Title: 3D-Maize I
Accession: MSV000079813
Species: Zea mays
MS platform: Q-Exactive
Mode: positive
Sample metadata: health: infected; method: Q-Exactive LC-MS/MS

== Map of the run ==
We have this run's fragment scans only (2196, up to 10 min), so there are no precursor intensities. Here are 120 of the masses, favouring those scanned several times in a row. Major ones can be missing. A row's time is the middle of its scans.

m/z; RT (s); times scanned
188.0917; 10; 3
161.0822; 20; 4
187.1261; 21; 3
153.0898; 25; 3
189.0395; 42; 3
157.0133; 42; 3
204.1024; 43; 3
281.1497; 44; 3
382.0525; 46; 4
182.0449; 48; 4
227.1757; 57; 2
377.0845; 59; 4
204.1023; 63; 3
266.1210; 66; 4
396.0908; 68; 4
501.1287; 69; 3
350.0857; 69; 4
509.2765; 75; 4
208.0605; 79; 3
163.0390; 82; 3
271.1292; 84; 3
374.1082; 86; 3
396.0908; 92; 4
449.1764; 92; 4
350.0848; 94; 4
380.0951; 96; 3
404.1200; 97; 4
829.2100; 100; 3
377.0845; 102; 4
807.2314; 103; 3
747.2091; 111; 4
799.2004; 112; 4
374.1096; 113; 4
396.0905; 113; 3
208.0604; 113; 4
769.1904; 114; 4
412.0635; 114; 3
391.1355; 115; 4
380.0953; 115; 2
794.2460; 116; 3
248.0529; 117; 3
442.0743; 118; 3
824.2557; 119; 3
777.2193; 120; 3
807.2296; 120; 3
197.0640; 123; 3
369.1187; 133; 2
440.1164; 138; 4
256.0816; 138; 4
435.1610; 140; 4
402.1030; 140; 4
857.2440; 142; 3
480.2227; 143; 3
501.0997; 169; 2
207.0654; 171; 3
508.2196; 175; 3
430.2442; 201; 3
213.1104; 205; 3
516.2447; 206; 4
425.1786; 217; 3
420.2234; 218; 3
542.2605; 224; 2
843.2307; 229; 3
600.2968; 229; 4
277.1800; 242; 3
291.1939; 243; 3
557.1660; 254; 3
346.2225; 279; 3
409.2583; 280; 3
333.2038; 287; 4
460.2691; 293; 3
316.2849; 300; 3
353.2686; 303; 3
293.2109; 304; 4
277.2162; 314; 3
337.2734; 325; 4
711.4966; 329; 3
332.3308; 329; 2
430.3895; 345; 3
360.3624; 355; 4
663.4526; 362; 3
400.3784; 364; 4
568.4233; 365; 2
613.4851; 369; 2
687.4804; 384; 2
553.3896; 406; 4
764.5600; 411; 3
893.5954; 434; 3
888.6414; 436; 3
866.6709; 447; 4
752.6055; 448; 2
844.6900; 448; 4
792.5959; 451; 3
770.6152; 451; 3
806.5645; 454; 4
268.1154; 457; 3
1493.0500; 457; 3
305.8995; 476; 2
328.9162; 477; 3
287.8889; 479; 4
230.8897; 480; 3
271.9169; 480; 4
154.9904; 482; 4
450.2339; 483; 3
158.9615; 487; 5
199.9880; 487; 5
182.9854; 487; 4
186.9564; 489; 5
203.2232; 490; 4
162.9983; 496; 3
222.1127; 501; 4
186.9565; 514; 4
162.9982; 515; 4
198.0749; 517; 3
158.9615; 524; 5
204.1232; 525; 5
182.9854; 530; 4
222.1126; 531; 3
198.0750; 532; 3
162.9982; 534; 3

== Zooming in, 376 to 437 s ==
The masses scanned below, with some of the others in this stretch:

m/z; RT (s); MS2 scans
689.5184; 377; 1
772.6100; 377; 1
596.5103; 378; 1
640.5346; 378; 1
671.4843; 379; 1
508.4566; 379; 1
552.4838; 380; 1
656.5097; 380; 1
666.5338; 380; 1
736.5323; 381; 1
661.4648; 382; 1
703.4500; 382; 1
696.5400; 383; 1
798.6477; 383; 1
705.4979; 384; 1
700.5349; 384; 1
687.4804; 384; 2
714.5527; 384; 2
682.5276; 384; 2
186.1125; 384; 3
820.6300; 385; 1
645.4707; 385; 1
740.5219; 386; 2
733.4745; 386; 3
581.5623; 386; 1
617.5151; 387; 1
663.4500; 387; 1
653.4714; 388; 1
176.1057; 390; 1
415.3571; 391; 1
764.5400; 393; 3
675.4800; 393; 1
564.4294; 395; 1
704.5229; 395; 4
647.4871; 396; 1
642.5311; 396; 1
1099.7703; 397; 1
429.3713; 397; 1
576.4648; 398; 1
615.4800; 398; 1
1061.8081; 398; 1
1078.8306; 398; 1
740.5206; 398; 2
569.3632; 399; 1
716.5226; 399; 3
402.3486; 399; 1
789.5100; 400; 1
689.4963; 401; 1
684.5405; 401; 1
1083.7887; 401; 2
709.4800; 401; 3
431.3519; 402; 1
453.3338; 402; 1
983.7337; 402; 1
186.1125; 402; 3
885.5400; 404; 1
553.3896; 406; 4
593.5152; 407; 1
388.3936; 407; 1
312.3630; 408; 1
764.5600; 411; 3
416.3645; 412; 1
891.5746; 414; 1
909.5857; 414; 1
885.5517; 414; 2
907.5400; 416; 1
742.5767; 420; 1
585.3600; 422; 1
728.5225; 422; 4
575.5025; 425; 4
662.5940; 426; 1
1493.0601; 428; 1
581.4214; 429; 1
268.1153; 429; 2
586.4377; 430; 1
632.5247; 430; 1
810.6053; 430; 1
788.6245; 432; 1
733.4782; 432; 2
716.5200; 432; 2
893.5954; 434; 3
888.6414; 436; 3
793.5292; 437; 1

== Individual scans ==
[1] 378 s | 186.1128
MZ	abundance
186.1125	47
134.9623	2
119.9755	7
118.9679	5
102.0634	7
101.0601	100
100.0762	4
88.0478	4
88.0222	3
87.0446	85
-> The ion is C9H16NO3+.
Peaks: m/z 186.1125 precursor; m/z 101.0601 C5H9O2+ (C4H7NO lost); m/z 100.0762 C5H10NO+ (C4H6O2 lost); m/z 87.0446 C4H7O2+ (C5H9NO lost)

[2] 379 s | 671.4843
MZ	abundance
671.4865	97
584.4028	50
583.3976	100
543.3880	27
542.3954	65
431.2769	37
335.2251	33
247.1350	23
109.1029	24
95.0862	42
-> Ion formula probably C39H68NaO7+.
Peaks: m/z 671.4865 precursor; m/z 583.3976 C34H56NaO6+ (C5H12O lost); m/z 542.3954 C32H55NaO5+•; m/z 431.2769 C24H40NaO5+; m/z 95.0862 C7H11+

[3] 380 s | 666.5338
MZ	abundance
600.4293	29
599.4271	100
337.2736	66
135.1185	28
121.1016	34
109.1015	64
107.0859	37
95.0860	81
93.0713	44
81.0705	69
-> Ion formula probably C39H72NO7+.
Peaks: m/z 337.2736 C21H37O3+; m/z 121.1016 C9H13+; m/z 109.1015 C8H13+; m/z 107.0859 C8H11+; m/z 95.0860 C7H11+; m/z 81.0705 C6H9+

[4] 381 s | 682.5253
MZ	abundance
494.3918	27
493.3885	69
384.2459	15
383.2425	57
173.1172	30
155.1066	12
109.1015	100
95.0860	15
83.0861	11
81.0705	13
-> Ion formula probably C39H72NO8+.
Peaks: m/z 493.3885 C30H53O5+ (C9H19NO3 lost); m/z 383.2425 C21H35O6+; m/z 173.1172 C9H17O3+; m/z 155.1066 C9H15O2+; m/z 109.1015 C8H13+; m/z 95.0860 C7H11+; m/z 83.0861 C6H11+; m/z 81.0705 C6H9+

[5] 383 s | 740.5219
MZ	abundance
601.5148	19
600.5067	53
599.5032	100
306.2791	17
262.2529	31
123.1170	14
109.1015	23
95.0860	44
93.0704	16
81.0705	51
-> [M+H]+ of PE 36:4, C41H74NO8P (rule-based lipid annotation).
Peaks: m/z 599.5032 C39H67O4+ (C2H8NO4P lost); m/z 306.2791 C20H36NO+; m/z 262.2529 C18H32N+; m/z 123.1170 C9H15+; m/z 109.1015 C8H13+; m/z 95.0860 C7H11+; m/z 93.0704 C7H9+; m/z 81.0705 C6H9+

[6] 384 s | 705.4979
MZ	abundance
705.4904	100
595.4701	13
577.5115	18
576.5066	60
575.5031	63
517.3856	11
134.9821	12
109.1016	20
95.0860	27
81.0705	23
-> Low-mass fragments fit 109.1016 C8H13+, 95.0860 C7H11+, 81.0705 C6H9+.

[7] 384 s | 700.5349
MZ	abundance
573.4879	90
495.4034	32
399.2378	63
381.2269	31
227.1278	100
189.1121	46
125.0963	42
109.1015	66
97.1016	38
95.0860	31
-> Ion formula probably C39H74NO9+.
Peaks: m/z 573.4879 C37H65O4+; m/z 495.4034 C30H55O5+; m/z 399.2378 C21H35O7+; m/z 381.2269 C21H33O6+; m/z 227.1278 C12H19O4+; m/z 189.1121 C9H17O4+; m/z 125.0963 C8H13O+; m/z 109.1015 C8H13+; m/z 97.1016 C7H13+; m/z 95.0860 C7H11+

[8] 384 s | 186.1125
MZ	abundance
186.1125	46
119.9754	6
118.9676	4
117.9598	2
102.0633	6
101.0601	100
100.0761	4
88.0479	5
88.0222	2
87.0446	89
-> The ion is C9H16NO3+.
Peaks: m/z 186.1125 precursor; m/z 101.0601 C5H9O2+ (C4H7NO lost); m/z 100.0761 C5H10NO+ (C4H6O2 lost); m/z 87.0446 C4H7O2+ (C5H9NO lost)

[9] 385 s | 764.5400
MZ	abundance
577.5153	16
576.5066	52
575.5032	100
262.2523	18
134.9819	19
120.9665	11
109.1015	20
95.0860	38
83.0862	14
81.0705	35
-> Lipid: PG 34:2 (C40H75O10P, [M+NH4]+).
Peaks: m/z 575.5032 C37H67O4+; m/z 262.2523 C18H32N+; m/z 109.1015 C8H13+; m/z 95.0860 C7H11+; m/z 83.0862 C6H11+; m/z 81.0705 C6H9+

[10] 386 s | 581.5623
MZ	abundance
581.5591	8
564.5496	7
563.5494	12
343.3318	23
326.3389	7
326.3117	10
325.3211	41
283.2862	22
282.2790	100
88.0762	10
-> [M+H]+ of C36H72N2O3; a weak lead is CCCCCCCCCCCCCCCC(=O)NCCN(CCO)C(=O)CCCCCCCCCCCCCCC or something close to it.
Peaks: m/z 581.5591 precursor; m/z 343.3318 C20H43N2O2+; m/z 325.3211 C20H41N2O+; m/z 282.2790 C18H36NO+; m/z 88.0762 C4H10NO+

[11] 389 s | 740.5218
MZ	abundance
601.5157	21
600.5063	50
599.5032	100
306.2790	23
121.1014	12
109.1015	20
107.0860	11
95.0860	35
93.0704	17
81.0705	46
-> Level 3: PE 36:4 | C41H74NO8P | [M+H]+.
Peaks: m/z 599.5032 C39H67O4+ (C2H8NO4P lost); m/z 306.2790 C20H36NO+; m/z 121.1014 C9H13+; m/z 109.1015 C8H13+; m/z 107.0860 C8H11+; m/z 95.0860 C7H11+; m/z 93.0704 C7H9+; m/z 81.0705 C6H9+

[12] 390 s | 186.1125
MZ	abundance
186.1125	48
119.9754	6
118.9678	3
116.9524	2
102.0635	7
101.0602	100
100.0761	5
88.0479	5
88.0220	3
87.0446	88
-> The ion is C9H16NO3+.
Peaks: m/z 186.1125 precursor; m/z 101.0602 C5H9O2+ (C4H7NO lost); m/z 100.0761 C5H10NO+ (C4H6O2 lost); m/z 87.0446 C4H7O2+ (C5H9NO lost)

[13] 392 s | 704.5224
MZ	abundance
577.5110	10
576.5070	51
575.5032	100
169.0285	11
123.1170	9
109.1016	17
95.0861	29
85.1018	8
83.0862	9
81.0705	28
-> The ion is C38H75NO8P+.
Peaks: m/z 575.5032 C37H67O4+; m/z 123.1170 C9H15+; m/z 109.1016 C8H13+; m/z 95.0861 C7H11+; m/z 85.1018 C6H13+; m/z 83.0862 C6H11+; m/z 81.0705 C6H9+

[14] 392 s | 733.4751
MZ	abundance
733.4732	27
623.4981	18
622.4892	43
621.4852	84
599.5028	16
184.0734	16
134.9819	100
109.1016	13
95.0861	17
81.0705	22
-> [M+Na]+ of C40H71O8P; a weak lead is CCCCCC=CCC=CCCCCCCCC(=O)OCC(COP(=O)(O)OC)OC(=O)CCCCCCCC=CCC=CCCCCC or something close to it. This scan alone may not settle the call.
Peaks: m/z 733.4732 precursor; m/z 134.9819 CH5NaO4P+; m/z 109.1016 C8H13+; m/z 95.0861 C7H11+; m/z 81.0705 C6H9+

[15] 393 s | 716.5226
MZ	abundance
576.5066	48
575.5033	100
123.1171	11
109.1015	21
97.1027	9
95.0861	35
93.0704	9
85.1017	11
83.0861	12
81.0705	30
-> Lipid: PE 34:2 (C39H74NO8P, [M+H]+).
Peaks: m/z 575.5033 C37H67O4+ (C2H8NO4P lost); m/z 123.1171 C9H15+; m/z 109.1015 C8H13+; m/z 95.0861 C7H11+; m/z 93.0704 C7H9+; m/z 85.1017 C6H13+; m/z 83.0861 C6H11+; m/z 81.0705 C6H9+

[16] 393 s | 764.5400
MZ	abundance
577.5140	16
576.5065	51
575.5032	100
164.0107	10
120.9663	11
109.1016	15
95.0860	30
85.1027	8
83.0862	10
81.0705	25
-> PG 34:2, C40H75O10P, [M+NH4]+; phosphatidylglycerol (or its isomer BMP) by its class-specific fragments.
Peaks: m/z 575.5032 C37H67O4+; m/z 164.0107 C4H7NO4P+; m/z 109.1016 C8H13+; m/z 95.0860 C7H11+; m/z 83.0862 C6H11+; m/z 81.0705 C6H9+

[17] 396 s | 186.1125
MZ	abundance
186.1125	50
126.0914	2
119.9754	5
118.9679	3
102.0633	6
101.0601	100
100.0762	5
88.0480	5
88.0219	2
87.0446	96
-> The ion is C9H16NO3+.
Peaks: m/z 186.1125 precursor; m/z 101.0601 C5H9O2+ (C4H7NO lost); m/z 100.0762 C5H10NO+ (C4H6O2 lost); m/z 87.0446 C4H7O2+ (C5H9NO lost)

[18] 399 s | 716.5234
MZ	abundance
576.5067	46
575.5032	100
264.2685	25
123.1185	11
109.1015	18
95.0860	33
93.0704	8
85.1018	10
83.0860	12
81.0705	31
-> Level 3: PE 34:2 | C39H74NO8P | [M+H]+.
Peaks: m/z 575.5032 C37H67O4+ (C2H8NO4P lost); m/z 264.2685 C18H34N+; m/z 109.1015 C8H13+; m/z 95.0860 C7H11+; m/z 93.0704 C7H9+; m/z 85.1018 C6H13+; m/z 83.0860 C6H11+; m/z 81.0705 C6H9+

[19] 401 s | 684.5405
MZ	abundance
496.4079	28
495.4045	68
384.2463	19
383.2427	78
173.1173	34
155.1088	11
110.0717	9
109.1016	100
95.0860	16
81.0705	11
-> Ion formula probably C39H74NO8+.
Peaks: m/z 495.4045 C30H55O5+ (C9H19NO3 lost); m/z 383.2427 C21H35O6+; m/z 173.1173 C9H17O3+; m/z 109.1016 C8H13+; m/z 95.0860 C7H11+; m/z 81.0705 C6H9+

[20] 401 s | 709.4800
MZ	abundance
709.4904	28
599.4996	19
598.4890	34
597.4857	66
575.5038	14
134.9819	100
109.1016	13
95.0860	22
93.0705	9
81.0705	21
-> Likely formula C38H71O8P ([M+Na]+, ion C38H71NaO8P+). Likely class: Glycerophospholipids.
Peaks: m/z 599.4996 C37H68NaO4+ (CH3O4P lost); m/z 134.9819 CH5NaO4P+; m/z 109.1016 C8H13+; m/z 95.0860 C7H11+; m/z 93.0705 C7H9+; m/z 81.0705 C6H9+

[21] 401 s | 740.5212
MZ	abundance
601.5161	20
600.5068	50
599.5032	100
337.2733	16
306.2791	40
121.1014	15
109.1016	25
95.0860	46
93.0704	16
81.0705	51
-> phosphatidylethanolamine; PE 36:4; C41H74NO8P; [M+H]+.
Peaks: m/z 599.5032 C39H67O4+ (C2H8NO4P lost); m/z 337.2733 C21H37O3+; m/z 306.2791 C20H36NO+; m/z 121.1014 C9H13+; m/z 109.1016 C8H13+; m/z 95.0860 C7H11+; m/z 93.0704 C7H9+; m/z 81.0705 C6H9+

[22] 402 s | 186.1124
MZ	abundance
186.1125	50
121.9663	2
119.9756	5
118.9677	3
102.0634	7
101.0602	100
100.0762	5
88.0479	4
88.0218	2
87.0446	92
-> The ion is C9H16NO3+.
Peaks: m/z 186.1125 precursor; m/z 101.0602 C5H9O2+ (C4H7NO lost); m/z 100.0762 C5H10NO+ (C4H6O2 lost); m/z 87.0446 C4H7O2+ (C5H9NO lost)

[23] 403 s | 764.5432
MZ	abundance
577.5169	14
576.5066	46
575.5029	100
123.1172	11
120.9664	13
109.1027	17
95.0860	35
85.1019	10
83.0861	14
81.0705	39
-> PG 34:2, C40H75O10P, [M+NH4]+; phosphatidylglycerol (or its isomer BMP) by its class-specific fragments. Sum composition; the individual chains are not resolved.
Peaks: m/z 575.5029 C37H67O4+; m/z 123.1172 C9H15+; m/z 95.0860 C7H11+; m/z 85.1019 C6H13+; m/z 83.0861 C6H11+; m/z 81.0705 C6H9+

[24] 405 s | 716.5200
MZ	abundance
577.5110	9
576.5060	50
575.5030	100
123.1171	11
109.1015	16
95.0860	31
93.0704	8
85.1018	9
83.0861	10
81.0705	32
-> Fragments are those of a phosphatidylethanolamine. Mass fits PE 34:2, C39H74NO8P, as [M+H]+. Only the total of carbons and double bonds is known.
Peaks: m/z 575.5030 C37H67O4+ (C2H8NO4P lost); m/z 123.1171 C9H15+; m/z 109.1015 C8H13+; m/z 95.0860 C7H11+; m/z 93.0704 C7H9+; m/z 85.1018 C6H13+; m/z 83.0861 C6H11+; m/z 81.0705 C6H9+

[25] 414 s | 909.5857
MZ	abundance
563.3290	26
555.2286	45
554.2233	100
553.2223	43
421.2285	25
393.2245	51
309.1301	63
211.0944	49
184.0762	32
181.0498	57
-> Unassigned.

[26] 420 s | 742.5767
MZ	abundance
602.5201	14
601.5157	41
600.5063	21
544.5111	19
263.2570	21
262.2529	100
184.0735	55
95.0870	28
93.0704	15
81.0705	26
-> Level 3: PC O-34:3 | C42H80NO7P | [M+H]+.
Peaks: m/z 544.5111 C36H66NO2+ (C6H15O5P lost); m/z 262.2529 C18H32N+; m/z 184.0735 C5H15NO4P+; m/z 93.0704 C7H9+; m/z 81.0705 C6H9+

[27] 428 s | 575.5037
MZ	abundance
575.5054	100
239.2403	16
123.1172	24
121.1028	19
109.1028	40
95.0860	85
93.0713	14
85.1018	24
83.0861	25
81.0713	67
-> Ion formula probably C37H67O4+. The call may need more than this one scan.

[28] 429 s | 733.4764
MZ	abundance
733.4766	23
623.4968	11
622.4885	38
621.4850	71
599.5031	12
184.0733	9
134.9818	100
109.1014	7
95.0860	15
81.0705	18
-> [M+Na]+ of C40H71O8P; a weak lead is CCCCCC=CCC=CCCCCCCCC(=O)OCC(COP(=O)(O)OC)OC(=O)CCCCCCCC=CCC=CCCCCC or something close to it. This scan alone may not settle the call.
Peaks: m/z 733.4766 precursor; m/z 134.9818 CH5NaO4P+; m/z 109.1014 C8H13+; m/z 95.0860 C7H11+; m/z 81.0705 C6H9+

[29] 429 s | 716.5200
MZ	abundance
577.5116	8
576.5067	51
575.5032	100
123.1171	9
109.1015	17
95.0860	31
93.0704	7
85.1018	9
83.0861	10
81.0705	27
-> Fragments are those of a phosphatidylethanolamine. Mass fits PE 34:2, C39H74NO8P, as [M+H]+.
Peaks: m/z 575.5032 C37H67O4+ (C2H8NO4P lost); m/z 123.1171 C9H15+; m/z 109.1015 C8H13+; m/z 95.0860 C7H11+; m/z 93.0704 C7H9+; m/z 85.1018 C6H13+; m/z 83.0861 C6H11+; m/z 81.0705 C6H9+

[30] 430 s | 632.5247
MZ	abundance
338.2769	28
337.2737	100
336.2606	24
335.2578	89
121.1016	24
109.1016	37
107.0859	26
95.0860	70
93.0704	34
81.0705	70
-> Lipid: DG 18:2_18:3 (C39H66O5, [M+NH4]+).
Peaks: m/z 337.2737 C21H37O3+; m/z 335.2578 C21H35O3+; m/z 121.1016 C9H13+; m/z 109.1016 C8H13+; m/z 107.0859 C8H11+; m/z 95.0860 C7H11+; m/z 93.0704 C7H9+; m/z 81.0705 C6H9+

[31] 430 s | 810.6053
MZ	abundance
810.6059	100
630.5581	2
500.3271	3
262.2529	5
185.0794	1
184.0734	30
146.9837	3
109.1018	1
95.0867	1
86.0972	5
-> [M+H]+ of PC 38:4, C46H84NO8P.
Peaks: m/z 810.6059 precursor; m/z 630.5581 C37H77NO4P+ (C9H8O4 lost); m/z 262.2529 C18H32N+; m/z 184.0734 C5H15NO4P+; m/z 146.9837 C4H4O4P+; m/z 86.0972 C5H12N+

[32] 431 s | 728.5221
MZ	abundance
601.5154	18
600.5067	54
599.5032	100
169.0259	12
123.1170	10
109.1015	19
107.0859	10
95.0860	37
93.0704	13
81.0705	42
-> Ion formula probably C40H75NO8P+.
Peaks: m/z 599.5032 C39H67O4+; m/z 169.0259 C4H10O5P+; m/z 123.1170 C9H15+; m/z 109.1015 C8H13+; m/z 107.0859 C8H11+; m/z 95.0860 C7H11+; m/z 93.0704 C7H9+; m/z 81.0705 C6H9+

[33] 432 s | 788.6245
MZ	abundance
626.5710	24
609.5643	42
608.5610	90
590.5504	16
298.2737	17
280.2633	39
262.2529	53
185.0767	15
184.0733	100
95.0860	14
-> Losses from the precursor: C6H10O5 to 626.5710, C6H12O6 to 608.5610. Low-mass fragments fit 95.0860 C7H11+.

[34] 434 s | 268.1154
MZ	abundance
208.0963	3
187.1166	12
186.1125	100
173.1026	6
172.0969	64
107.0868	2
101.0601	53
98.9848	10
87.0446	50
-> Likely formula C11H19NO5 ([M+Na]+, ion C11H19NNaO5+). Another ion of the same compound would help confirm this.
Peaks: m/z 186.1125 C9H16NO3+ (C2H3NaO2 lost); m/z 172.0969 C8H14NO3+ (C3H5NaO2 lost); m/z 101.0601 C5H9O2+ (C6H10NNaO3 lost); m/z 87.0446 C4H7O2+ (C7H12NNaO3 lost)

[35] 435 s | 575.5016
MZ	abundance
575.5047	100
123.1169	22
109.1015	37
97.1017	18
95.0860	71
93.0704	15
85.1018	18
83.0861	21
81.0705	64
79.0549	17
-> Ion formula probably C37H67O4+. The call may need more than this one scan.
Peaks: m/z 575.5047 precursor; m/z 123.1169 C9H15+; m/z 109.1015 C8H13+; m/z 97.1017 C7H13+; m/z 95.0860 C7H11+; m/z 93.0704 C7H9+; m/z 85.1018 C6H13+; m/z 83.0861 C6H11+; m/z 81.0705 C6H9+; m/z 79.0549 C6H7+

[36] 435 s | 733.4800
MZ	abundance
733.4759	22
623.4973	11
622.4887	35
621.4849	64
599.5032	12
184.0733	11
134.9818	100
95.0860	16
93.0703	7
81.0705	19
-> [M+Na]+ of C40H71O8P; a weak lead is CCCCCC=CCC=CCCCCCCCC(=O)OCC(COP(=O)(O)OC)OC(=O)CCCCCCCC=CCC=CCCCCC or something close to it. This scan alone may not settle the call.
Peaks: m/z 733.4759 precursor; m/z 134.9818 CH5NaO4P+; m/z 95.0860 C7H11+; m/z 93.0703 C7H9+; m/z 81.0705 C6H9+

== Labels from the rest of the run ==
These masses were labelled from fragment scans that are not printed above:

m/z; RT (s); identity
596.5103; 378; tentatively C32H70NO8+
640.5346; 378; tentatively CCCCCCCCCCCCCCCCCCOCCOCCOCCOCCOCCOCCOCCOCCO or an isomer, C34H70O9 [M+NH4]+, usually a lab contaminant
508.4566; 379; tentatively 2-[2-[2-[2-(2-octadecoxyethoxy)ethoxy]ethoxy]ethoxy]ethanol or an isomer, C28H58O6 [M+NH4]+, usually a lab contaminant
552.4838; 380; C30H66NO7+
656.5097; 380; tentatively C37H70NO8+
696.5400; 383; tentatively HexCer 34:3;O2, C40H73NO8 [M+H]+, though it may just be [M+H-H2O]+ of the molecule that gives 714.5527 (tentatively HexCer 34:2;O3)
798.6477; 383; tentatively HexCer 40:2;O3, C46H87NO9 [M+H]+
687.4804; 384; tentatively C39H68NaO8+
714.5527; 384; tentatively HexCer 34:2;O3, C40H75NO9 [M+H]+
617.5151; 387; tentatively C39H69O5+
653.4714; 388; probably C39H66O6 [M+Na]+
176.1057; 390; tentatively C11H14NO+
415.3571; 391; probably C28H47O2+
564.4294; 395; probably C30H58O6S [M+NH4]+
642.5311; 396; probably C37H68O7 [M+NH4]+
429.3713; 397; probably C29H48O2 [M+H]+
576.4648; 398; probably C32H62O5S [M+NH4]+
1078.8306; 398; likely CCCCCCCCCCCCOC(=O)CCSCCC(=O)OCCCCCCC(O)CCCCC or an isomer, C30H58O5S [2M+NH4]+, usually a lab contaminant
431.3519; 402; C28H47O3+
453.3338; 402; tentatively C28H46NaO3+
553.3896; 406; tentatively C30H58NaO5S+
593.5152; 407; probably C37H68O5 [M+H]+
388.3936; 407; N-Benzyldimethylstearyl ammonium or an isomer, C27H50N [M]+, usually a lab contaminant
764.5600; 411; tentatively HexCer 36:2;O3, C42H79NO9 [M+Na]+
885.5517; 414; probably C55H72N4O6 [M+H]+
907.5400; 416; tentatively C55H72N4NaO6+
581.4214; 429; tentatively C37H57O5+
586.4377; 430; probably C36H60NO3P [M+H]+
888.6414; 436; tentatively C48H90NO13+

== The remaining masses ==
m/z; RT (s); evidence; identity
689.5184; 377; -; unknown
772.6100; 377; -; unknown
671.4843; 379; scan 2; tentatively C39H68NaO7+
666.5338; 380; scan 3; tentatively C39H72NO7+
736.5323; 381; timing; probably [M+Na]+ of the molecule that gives 714.5527 (tentatively HexCer 34:2;O3)
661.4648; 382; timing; probably [M+K]+ of the molecule that gives 640.5346 (tentatively CCCCCCCCCCCCCCCCCCOCCOCCOCCOCCOCCOCCOCCOCCO or an isomer), usually a lab contaminant
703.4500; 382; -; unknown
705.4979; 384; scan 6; unknown
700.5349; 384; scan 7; tentatively C39H74NO9+
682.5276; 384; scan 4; tentatively C39H72NO8+
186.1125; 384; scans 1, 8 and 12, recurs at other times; C9H16NO3+ (perhaps background, or a peak's tail)
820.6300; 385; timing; probably [M+Na]+ of the molecule that gives 798.6477 (tentatively HexCer 40:2;O3)
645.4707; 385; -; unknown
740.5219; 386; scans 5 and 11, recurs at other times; PE 36:4, C41H74NO8P [M+H]+ (perhaps background, or a peak's tail)
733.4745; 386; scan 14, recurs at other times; tentatively CCCCCC=CCC=CCCCCCCCC(=O)OCC(COP(=O)(O)OC)OC(=O)CCCCCCCC=CCC=CCCCCC or an isomer, C40H71O8P [M+Na]+ (perhaps background, or a peak's tail)
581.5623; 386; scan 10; tentatively CCCCCCCCCCCCCCCC(=O)NCCN(CCO)C(=O)CCCCCCCCCCCCCCC or an isomer, C36H72N2O3 [M+H]+, usually a lab contaminant
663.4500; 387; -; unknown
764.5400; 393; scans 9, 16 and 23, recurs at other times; PG 34:2 or its isomer BMP, C40H75O10P [M+NH4]+ (perhaps background, or a peak's tail)
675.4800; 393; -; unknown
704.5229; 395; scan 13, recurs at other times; C38H75NO8P+ (perhaps background, or a peak's tail)
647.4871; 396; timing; probably [M+Na]+ of the molecule that gives 642.5311 (C37H68O7)
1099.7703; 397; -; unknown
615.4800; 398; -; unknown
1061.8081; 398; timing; probably [2M+H]+ of the molecule that gives 1078.8306 (likely CCCCCCCCCCCCOC(=O)CCSCCC(=O)OCCCCCCC(O)CCCCC or an isomer), usually a lab contaminant
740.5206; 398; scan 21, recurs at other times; PE 36:4, C41H74NO8P [M+H]+ (perhaps background, or a peak's tail)
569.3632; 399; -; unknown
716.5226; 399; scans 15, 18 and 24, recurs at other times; PE 34:2, C39H74NO8P [M+H]+ (perhaps background, or a peak's tail)
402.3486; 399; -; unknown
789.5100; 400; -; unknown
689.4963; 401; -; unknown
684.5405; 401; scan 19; tentatively C39H74NO8+
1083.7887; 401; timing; probably [2M+Na]+ of the molecule that gives 1078.8306 (likely CCCCCCCCCCCCOC(=O)CCSCCC(=O)OCCCCCCC(O)CCCCC or an isomer), usually a lab contaminant
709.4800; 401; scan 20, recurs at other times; probably C38H71O8P [M+Na]+ (perhaps background, or a peak's tail)
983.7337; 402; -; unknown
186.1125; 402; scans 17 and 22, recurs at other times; C9H16NO3+ (perhaps background, or a peak's tail)
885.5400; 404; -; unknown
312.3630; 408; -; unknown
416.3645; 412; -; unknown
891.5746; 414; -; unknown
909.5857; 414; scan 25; unknown
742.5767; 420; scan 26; PC O-34:3, C42H80NO7P [M+H]+
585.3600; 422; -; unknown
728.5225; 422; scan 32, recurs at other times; tentatively C40H75NO8P+ (perhaps background, or a peak's tail)
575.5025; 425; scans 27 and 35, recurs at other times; tentatively C37H67O4+ (perhaps background, or a peak's tail)
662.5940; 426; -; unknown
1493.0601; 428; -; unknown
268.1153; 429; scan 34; probably C11H19NO5 [M+Na]+
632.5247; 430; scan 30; DG 18:2_18:3, C39H66O5 [M+NH4]+
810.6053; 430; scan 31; PC 38:4, C46H84NO8P [M+H]+
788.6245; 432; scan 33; unknown
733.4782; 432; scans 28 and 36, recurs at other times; tentatively CCCCCC=CCC=CCCCCCCCC(=O)OCC(COP(=O)(O)OC)OC(=O)CCCCCCCC=CCC=CCCCCC or an isomer, C40H71O8P [M+Na]+ (perhaps background, or a peak's tail)
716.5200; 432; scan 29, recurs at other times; PE 34:2, C39H74NO8P [M+H]+ (perhaps background, or a peak's tail)
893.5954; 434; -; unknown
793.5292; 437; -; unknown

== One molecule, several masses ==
- At 378 s, 2 masses probably come from one molecule, tentatively CCCCCCCCCCCCCCCCCCOCCOCCOCCOCCOCCOCCOCCOCCO or an isomer (C34H70O9), usually a lab contaminant: 640.5346 [M+NH4]+ and 661.4648 [M+K]+.
- At 383 s, 2 masses probably come from one molecule, tentatively HexCer 40:2;O3 (C46H87NO9): 798.6477 [M+H]+ and 820.6300 [M+Na]+.
- At 384 s, 2 masses probably come from one molecule, tentatively HexCer 34:2;O3 (C40H75NO9): 714.5527 [M+H]+ and 736.5323 [M+Na]+.
- At 396 s, 2 masses probably come from one molecule, C37H68O7: 642.5311 [M+NH4]+ and 647.4871 [M+Na]+.
- At 398 s, 3 masses probably come from one molecule, likely CCCCCCCCCCCCOC(=O)CCSCCC(=O)OCCCCCCC(O)CCCCC or an isomer (C30H58O5S), usually a lab contaminant: 1078.8306 [2M+NH4]+, 1061.8081 [2M+H]+ and 1083.7887 [2M+Na]+.